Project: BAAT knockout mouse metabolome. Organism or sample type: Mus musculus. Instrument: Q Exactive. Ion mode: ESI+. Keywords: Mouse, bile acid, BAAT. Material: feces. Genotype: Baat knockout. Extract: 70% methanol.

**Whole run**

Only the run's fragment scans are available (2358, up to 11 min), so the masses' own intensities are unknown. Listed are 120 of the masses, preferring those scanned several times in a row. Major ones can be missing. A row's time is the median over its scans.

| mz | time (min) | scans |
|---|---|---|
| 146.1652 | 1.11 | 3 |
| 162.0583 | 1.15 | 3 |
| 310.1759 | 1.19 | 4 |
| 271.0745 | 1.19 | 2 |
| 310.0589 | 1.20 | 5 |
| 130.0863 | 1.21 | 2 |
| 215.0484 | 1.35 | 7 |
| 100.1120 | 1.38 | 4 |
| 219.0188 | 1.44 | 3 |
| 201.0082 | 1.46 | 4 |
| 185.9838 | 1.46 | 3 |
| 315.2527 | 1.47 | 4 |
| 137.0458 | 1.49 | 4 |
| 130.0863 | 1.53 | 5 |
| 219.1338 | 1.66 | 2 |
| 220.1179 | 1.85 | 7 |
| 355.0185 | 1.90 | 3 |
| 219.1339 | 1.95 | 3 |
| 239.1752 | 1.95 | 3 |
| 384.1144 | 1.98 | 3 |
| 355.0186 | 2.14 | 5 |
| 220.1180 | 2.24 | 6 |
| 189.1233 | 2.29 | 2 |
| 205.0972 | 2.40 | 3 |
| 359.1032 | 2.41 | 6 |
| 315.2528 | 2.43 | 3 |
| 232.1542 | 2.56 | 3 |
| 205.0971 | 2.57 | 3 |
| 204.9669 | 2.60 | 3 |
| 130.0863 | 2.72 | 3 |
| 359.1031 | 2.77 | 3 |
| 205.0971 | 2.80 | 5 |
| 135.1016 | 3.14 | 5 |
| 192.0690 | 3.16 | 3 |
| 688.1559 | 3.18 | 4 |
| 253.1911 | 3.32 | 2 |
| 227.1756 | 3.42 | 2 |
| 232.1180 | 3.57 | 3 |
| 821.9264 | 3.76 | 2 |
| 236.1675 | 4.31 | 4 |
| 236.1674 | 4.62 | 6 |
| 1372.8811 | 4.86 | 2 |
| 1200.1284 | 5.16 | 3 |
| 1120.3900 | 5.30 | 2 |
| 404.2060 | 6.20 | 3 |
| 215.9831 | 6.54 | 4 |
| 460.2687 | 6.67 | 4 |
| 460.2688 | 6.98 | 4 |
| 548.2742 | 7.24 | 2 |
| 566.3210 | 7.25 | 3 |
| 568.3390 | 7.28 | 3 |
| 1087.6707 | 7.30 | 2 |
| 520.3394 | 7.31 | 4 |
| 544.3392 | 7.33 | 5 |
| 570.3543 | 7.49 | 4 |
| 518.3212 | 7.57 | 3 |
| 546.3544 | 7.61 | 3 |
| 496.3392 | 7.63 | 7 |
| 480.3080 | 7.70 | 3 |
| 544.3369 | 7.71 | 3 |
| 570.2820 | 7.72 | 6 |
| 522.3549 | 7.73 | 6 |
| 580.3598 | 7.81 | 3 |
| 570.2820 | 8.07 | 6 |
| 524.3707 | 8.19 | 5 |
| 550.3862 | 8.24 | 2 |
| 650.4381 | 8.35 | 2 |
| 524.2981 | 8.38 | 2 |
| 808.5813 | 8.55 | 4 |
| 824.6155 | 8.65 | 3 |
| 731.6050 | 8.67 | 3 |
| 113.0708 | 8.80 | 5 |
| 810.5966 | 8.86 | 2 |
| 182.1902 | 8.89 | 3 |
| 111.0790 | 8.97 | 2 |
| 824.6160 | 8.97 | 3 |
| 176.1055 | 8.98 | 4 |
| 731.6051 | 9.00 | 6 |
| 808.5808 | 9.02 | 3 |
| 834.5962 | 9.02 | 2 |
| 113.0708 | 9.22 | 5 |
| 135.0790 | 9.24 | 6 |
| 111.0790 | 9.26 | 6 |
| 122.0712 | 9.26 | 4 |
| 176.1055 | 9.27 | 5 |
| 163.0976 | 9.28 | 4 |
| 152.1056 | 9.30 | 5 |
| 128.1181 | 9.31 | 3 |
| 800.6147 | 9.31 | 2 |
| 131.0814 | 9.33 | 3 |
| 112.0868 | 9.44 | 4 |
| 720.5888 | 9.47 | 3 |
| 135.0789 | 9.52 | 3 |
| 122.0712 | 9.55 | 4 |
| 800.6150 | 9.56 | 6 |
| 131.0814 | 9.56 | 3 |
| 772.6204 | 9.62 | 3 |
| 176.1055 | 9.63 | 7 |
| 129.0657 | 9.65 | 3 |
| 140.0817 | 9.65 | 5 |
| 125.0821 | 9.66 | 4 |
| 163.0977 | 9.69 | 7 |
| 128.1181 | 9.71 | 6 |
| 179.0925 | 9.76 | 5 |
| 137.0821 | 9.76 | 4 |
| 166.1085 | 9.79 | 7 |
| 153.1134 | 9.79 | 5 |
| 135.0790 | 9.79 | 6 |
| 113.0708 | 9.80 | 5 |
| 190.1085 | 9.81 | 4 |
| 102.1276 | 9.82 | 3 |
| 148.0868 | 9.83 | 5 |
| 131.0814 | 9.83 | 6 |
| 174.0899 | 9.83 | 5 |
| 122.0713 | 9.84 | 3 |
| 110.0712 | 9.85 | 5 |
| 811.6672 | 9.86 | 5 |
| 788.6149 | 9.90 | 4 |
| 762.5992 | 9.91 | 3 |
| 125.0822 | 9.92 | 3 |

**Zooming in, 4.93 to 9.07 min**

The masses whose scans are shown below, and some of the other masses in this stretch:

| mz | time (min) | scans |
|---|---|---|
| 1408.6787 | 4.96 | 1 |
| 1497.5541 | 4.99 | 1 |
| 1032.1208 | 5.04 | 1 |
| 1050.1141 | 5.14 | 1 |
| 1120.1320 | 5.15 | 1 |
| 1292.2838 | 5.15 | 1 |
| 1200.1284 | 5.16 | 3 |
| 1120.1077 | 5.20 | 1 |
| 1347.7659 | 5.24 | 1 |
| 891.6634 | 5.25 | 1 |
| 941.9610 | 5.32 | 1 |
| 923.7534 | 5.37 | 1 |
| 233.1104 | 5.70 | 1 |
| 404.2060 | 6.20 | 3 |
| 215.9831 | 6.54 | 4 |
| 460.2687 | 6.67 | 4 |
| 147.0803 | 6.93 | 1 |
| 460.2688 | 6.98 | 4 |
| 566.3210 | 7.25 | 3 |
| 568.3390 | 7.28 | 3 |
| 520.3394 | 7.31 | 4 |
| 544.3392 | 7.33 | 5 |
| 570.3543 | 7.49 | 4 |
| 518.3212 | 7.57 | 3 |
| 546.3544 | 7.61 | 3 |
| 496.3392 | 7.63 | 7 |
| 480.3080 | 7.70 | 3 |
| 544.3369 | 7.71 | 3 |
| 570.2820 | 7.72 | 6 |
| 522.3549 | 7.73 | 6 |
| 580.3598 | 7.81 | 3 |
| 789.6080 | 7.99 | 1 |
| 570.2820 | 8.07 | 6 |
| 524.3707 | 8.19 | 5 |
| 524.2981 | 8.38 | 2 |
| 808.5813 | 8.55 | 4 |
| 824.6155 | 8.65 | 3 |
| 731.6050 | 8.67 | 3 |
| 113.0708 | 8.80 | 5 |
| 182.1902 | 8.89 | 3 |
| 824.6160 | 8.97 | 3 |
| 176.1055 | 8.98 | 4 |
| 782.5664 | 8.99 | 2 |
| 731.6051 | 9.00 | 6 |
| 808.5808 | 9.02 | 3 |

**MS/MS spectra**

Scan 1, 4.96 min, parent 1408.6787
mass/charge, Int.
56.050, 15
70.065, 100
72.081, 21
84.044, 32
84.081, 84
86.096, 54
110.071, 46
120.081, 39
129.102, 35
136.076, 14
Low-mass fragments fit 136.076 C8H10NO+, 129.102 C6H13N2O+, 120.081 C8H10N+, 110.071 C5H8N3+, 86.096 C5H12N+, 84.081 C5H10N+, 84.044 C4H6NO+, 72.081 C4H10N+, 70.065 C4H8N+, 56.050 C3H6N+. Commonly read as 120.081 (phenylalanine immonium), 110.071 (histidine immonium), 86.096 (leucine or isoleucine immonium), though other structures fit. Formula: undetermined. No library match.

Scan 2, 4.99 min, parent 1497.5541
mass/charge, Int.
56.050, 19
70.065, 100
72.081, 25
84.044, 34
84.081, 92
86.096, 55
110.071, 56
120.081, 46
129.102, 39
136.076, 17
Low-mass fragments fit 136.076 C8H10NO+, 129.102 C6H13N2O+, 120.081 C8H10N+, 110.071 C5H8N3+, 86.096 C5H12N+, 84.081 C5H10N+, 84.044 C4H6NO+, 72.081 C4H10N+, 70.065 C4H8N+, 56.050 C3H6N+. Commonly read as 136.076 (tyrosine immonium), 120.081 (phenylalanine immonium), 110.071 (histidine immonium), though other structures fit. Formula: undetermined. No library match.

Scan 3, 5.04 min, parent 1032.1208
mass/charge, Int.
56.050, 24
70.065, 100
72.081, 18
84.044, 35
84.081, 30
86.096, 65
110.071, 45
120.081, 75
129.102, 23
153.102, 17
Low-mass fragments fit 153.102 C8H13N2O+, 129.102 C6H13N2O+, 120.081 C8H10N+, 110.071 C5H8N3+, 86.096 C5H12N+, 84.081 C5H10N+, 84.044 C4H6NO+, 72.081 C4H10N+, 70.065 C4H8N+, 56.050 C3H6N+. Commonly read as 120.081 (phenylalanine immonium), 110.071 (histidine immonium), 86.096 (leucine or isoleucine immonium), though other structures fit. Formula: undetermined. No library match.

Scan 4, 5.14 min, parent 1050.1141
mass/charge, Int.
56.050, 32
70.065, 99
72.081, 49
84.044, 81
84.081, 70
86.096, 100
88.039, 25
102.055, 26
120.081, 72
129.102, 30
Low-mass fragments fit 129.102 C6H13N2O+, 120.081 C8H10N+, 102.055 C4H8NO2+, 88.039 C3H6NO2+, 86.096 C5H12N+, 84.081 C5H10N+, 84.044 C4H6NO+, 72.081 C4H10N+, 70.065 C4H8N+, 56.050 C3H6N+. Commonly read as 120.081 (phenylalanine immonium), 86.096 (leucine or isoleucine immonium), 84.081 (lysine or pipecolate immonium), though other structures fit. Formula: undetermined. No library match.

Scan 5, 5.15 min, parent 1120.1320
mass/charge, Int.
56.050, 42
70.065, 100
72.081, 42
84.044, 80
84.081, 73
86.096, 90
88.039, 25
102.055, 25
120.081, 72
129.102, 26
Low-mass fragments fit 129.102 C6H13N2O+, 120.081 C8H10N+, 102.055 C4H8NO2+, 88.039 C3H6NO2+, 86.096 C5H12N+, 84.081 C5H10N+, 84.044 C4H6NO+, 72.081 C4H10N+, 70.065 C4H8N+, 56.050 C3H6N+. Commonly read as 120.081 (phenylalanine immonium), 86.096 (leucine or isoleucine immonium), 84.081 (lysine or pipecolate immonium), though other structures fit. Formula: undetermined. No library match.

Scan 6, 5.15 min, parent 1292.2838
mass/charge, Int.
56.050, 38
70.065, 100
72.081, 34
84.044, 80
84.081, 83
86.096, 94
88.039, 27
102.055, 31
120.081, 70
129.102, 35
Low-mass fragments fit 129.102 C6H13N2O+, 120.081 C8H10N+, 102.055 C4H8NO2+, 88.039 C3H6NO2+, 86.096 C5H12N+, 84.081 C5H10N+, 84.044 C4H6NO+, 72.081 C4H10N+, 70.065 C4H8N+, 56.050 C3H6N+. Commonly read as 120.081 (phenylalanine immonium), 86.096 (leucine or isoleucine immonium), 84.081 (lysine or pipecolate immonium), though other structures fit. Formula: undetermined. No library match.

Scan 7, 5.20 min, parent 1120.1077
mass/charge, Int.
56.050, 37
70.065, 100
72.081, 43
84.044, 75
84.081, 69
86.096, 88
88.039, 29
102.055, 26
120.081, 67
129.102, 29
Low-mass fragments fit 129.102 C6H13N2O+, 120.081 C8H10N+, 102.055 C4H8NO2+, 88.039 C3H6NO2+, 86.096 C5H12N+, 84.081 C5H10N+, 84.044 C4H6NO+, 72.081 C4H10N+, 70.065 C4H8N+, 56.050 C3H6N+. Commonly read as 120.081 (phenylalanine immonium), 86.096 (leucine or isoleucine immonium), 84.081 (lysine or pipecolate immonium), though other structures fit. Formula: undetermined. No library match.

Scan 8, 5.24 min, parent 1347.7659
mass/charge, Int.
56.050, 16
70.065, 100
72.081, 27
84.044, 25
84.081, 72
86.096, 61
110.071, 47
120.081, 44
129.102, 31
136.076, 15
Low-mass fragments fit 136.076 C8H10NO+, 129.102 C6H13N2O+, 120.081 C8H10N+, 110.071 C5H8N3+, 86.096 C5H12N+, 84.081 C5H10N+, 84.044 C4H6NO+, 72.081 C4H10N+, 70.065 C4H8N+, 56.050 C3H6N+. Commonly read as 120.081 (phenylalanine immonium), 110.071 (histidine immonium), 86.096 (leucine or isoleucine immonium), though other structures fit. Formula: undetermined. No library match.

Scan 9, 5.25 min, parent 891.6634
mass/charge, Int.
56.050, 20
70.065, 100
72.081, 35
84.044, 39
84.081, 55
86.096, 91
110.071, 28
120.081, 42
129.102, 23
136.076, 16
Low-mass fragments fit 136.076 C8H10NO+, 129.102 C6H13N2O+, 120.081 C8H10N+, 110.071 C5H8N3+, 86.096 C5H12N+, 84.081 C5H10N+, 84.044 C4H6NO+, 72.081 C4H10N+, 70.065 C4H8N+, 56.050 C3H6N+. Commonly read as 136.076 (tyrosine immonium), 120.081 (phenylalanine immonium), 110.071 (histidine immonium), though other structures fit. Formula: undetermined. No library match.

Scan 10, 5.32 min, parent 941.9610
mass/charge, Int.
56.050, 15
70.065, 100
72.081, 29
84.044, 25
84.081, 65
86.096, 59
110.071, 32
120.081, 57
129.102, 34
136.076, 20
Low-mass fragments fit 136.076 C8H10NO+, 129.102 C6H13N2O+, 120.081 C8H10N+, 110.071 C5H8N3+, 86.096 C5H12N+, 84.081 C5H10N+, 84.044 C4H6NO+, 72.081 C4H10N+, 70.065 C4H8N+, 56.050 C3H6N+. Commonly read as 136.076 (tyrosine immonium), 120.081 (phenylalanine immonium), 110.071 (histidine immonium), though other structures fit. Formula: undetermined. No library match.

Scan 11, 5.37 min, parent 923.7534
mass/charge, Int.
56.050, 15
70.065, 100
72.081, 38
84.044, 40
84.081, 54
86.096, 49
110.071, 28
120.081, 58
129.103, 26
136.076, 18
Low-mass fragments fit 136.076 C8H10NO+, 129.103 C6H13N2O+, 120.081 C8H10N+, 110.071 C5H8N3+, 86.096 C5H12N+, 84.081 C5H10N+, 84.044 C4H6NO+, 72.081 C4H10N+, 70.065 C4H8N+, 56.050 C3H6N+. Commonly read as 136.076 (tyrosine immonium), 120.081 (phenylalanine immonium), 110.071 (histidine immonium), though other structures fit. Formula: undetermined. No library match.

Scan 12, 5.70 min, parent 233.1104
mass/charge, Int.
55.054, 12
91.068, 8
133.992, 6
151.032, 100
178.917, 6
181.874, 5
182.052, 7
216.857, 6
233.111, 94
Likely formula C13H16N2S ([M+H]+, ion C13H17N2S+). A better scan would help confirm this. (p = 0.86).
Assigned peaks:
- m/z 233.111 C13H17N2S+ (precursor)
- m/z 151.032 C7H7N2S+ loss of C6H10
- m/z 55.054 C4H7+ loss of C9H10N2S
Candidates for C13H16N2S [M+H]+, with the chance of each:
- N-Cyclohexyl-1,3-benzothiazol-2-amine, c1ccc2sc(NC3CCCCC3)nc2c1: 0.15
- none of these: 0.85

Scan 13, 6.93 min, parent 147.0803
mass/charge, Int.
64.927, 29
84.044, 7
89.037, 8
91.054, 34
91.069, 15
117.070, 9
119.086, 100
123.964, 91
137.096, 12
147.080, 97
The ion is C10H11O+.

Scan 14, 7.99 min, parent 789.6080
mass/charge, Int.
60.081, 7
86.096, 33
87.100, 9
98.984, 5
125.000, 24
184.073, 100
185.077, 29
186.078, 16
Low-mass fragments fit 86.096 C5H12N+, 60.081 C3H10N+. Formula: undetermined. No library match.

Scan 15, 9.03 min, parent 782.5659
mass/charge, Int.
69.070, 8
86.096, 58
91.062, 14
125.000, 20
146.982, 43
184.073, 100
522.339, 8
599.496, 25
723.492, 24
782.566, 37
The ion is C42H82NNaO8P+. (p = 0.92). Class: Glycerophospholipids. A better scan would help confirm this.
Assigned peaks:
- m/z 782.566 C42H82NNaO8P+ (precursor)
- m/z 723.492 C39H73NaO8P+ loss of C3H9N
- m/z 146.982 C2H5NaO4P+
- m/z 86.096 C5H12N+
- m/z 69.070 C5H9+

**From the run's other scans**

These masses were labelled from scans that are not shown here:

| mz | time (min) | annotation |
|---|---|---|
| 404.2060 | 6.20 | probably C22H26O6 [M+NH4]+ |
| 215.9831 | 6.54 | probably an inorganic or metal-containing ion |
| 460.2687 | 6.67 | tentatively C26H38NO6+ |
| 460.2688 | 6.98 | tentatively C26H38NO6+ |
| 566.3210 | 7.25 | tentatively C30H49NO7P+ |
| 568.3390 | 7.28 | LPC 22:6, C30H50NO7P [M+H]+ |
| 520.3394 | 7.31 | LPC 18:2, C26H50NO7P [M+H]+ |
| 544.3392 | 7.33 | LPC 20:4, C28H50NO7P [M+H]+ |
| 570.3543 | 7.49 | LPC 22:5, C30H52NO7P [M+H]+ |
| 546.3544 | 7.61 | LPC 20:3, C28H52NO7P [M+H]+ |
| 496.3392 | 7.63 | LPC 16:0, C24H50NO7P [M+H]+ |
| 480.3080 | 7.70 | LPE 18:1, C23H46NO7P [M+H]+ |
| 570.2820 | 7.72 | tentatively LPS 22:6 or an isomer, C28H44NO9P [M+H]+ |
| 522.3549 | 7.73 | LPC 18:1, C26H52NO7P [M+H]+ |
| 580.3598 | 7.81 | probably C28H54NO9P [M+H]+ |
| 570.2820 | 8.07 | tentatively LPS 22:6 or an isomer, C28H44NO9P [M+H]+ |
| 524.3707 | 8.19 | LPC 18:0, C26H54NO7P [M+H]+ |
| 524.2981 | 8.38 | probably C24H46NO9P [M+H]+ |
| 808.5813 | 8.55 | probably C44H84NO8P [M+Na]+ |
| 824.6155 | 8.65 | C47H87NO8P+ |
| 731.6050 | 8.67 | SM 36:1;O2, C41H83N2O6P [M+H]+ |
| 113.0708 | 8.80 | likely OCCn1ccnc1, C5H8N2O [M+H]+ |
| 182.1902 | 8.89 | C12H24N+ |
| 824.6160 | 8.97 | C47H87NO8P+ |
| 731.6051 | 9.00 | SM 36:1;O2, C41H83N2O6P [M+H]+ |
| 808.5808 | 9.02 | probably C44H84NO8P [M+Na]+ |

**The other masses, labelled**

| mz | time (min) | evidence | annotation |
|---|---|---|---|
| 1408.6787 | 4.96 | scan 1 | unknown |
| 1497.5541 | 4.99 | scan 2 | unknown |
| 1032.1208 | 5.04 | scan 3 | unknown |
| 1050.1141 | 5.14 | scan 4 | unknown |
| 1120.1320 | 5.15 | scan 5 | unknown |
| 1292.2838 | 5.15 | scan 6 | unknown |
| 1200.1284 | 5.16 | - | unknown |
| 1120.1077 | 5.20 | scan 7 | unknown |
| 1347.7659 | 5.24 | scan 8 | unknown |
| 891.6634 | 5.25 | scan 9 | unknown |
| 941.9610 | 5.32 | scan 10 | unknown |
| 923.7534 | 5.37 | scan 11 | unknown |
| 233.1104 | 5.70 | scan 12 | probably C13H16N2S [M+H]+ |
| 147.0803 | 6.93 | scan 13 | probably C10H11O+ |
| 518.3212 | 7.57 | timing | probably [M+Na]+ of the molecule that gives 496.3392 (LPC 16:0) |
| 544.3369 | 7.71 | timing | probably [M+Na]+ of the molecule that gives 522.3549 (LPC 18:1) |
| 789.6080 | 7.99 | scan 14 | unknown |
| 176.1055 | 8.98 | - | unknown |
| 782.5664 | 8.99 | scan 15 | probably C42H82NNaO8P+ |

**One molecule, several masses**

- At 7.63 min, 2 masses probably come from one molecule, LPC 16:0 (C24H50NO7P): 496.3392 [M+H]+ and 518.3212 [M+Na]+.
- At 7.73 min, 2 masses probably come from one molecule, LPC 18:1 (C26H52NO7P): 522.3549 [M+H]+ and 544.3369 [M+Na]+.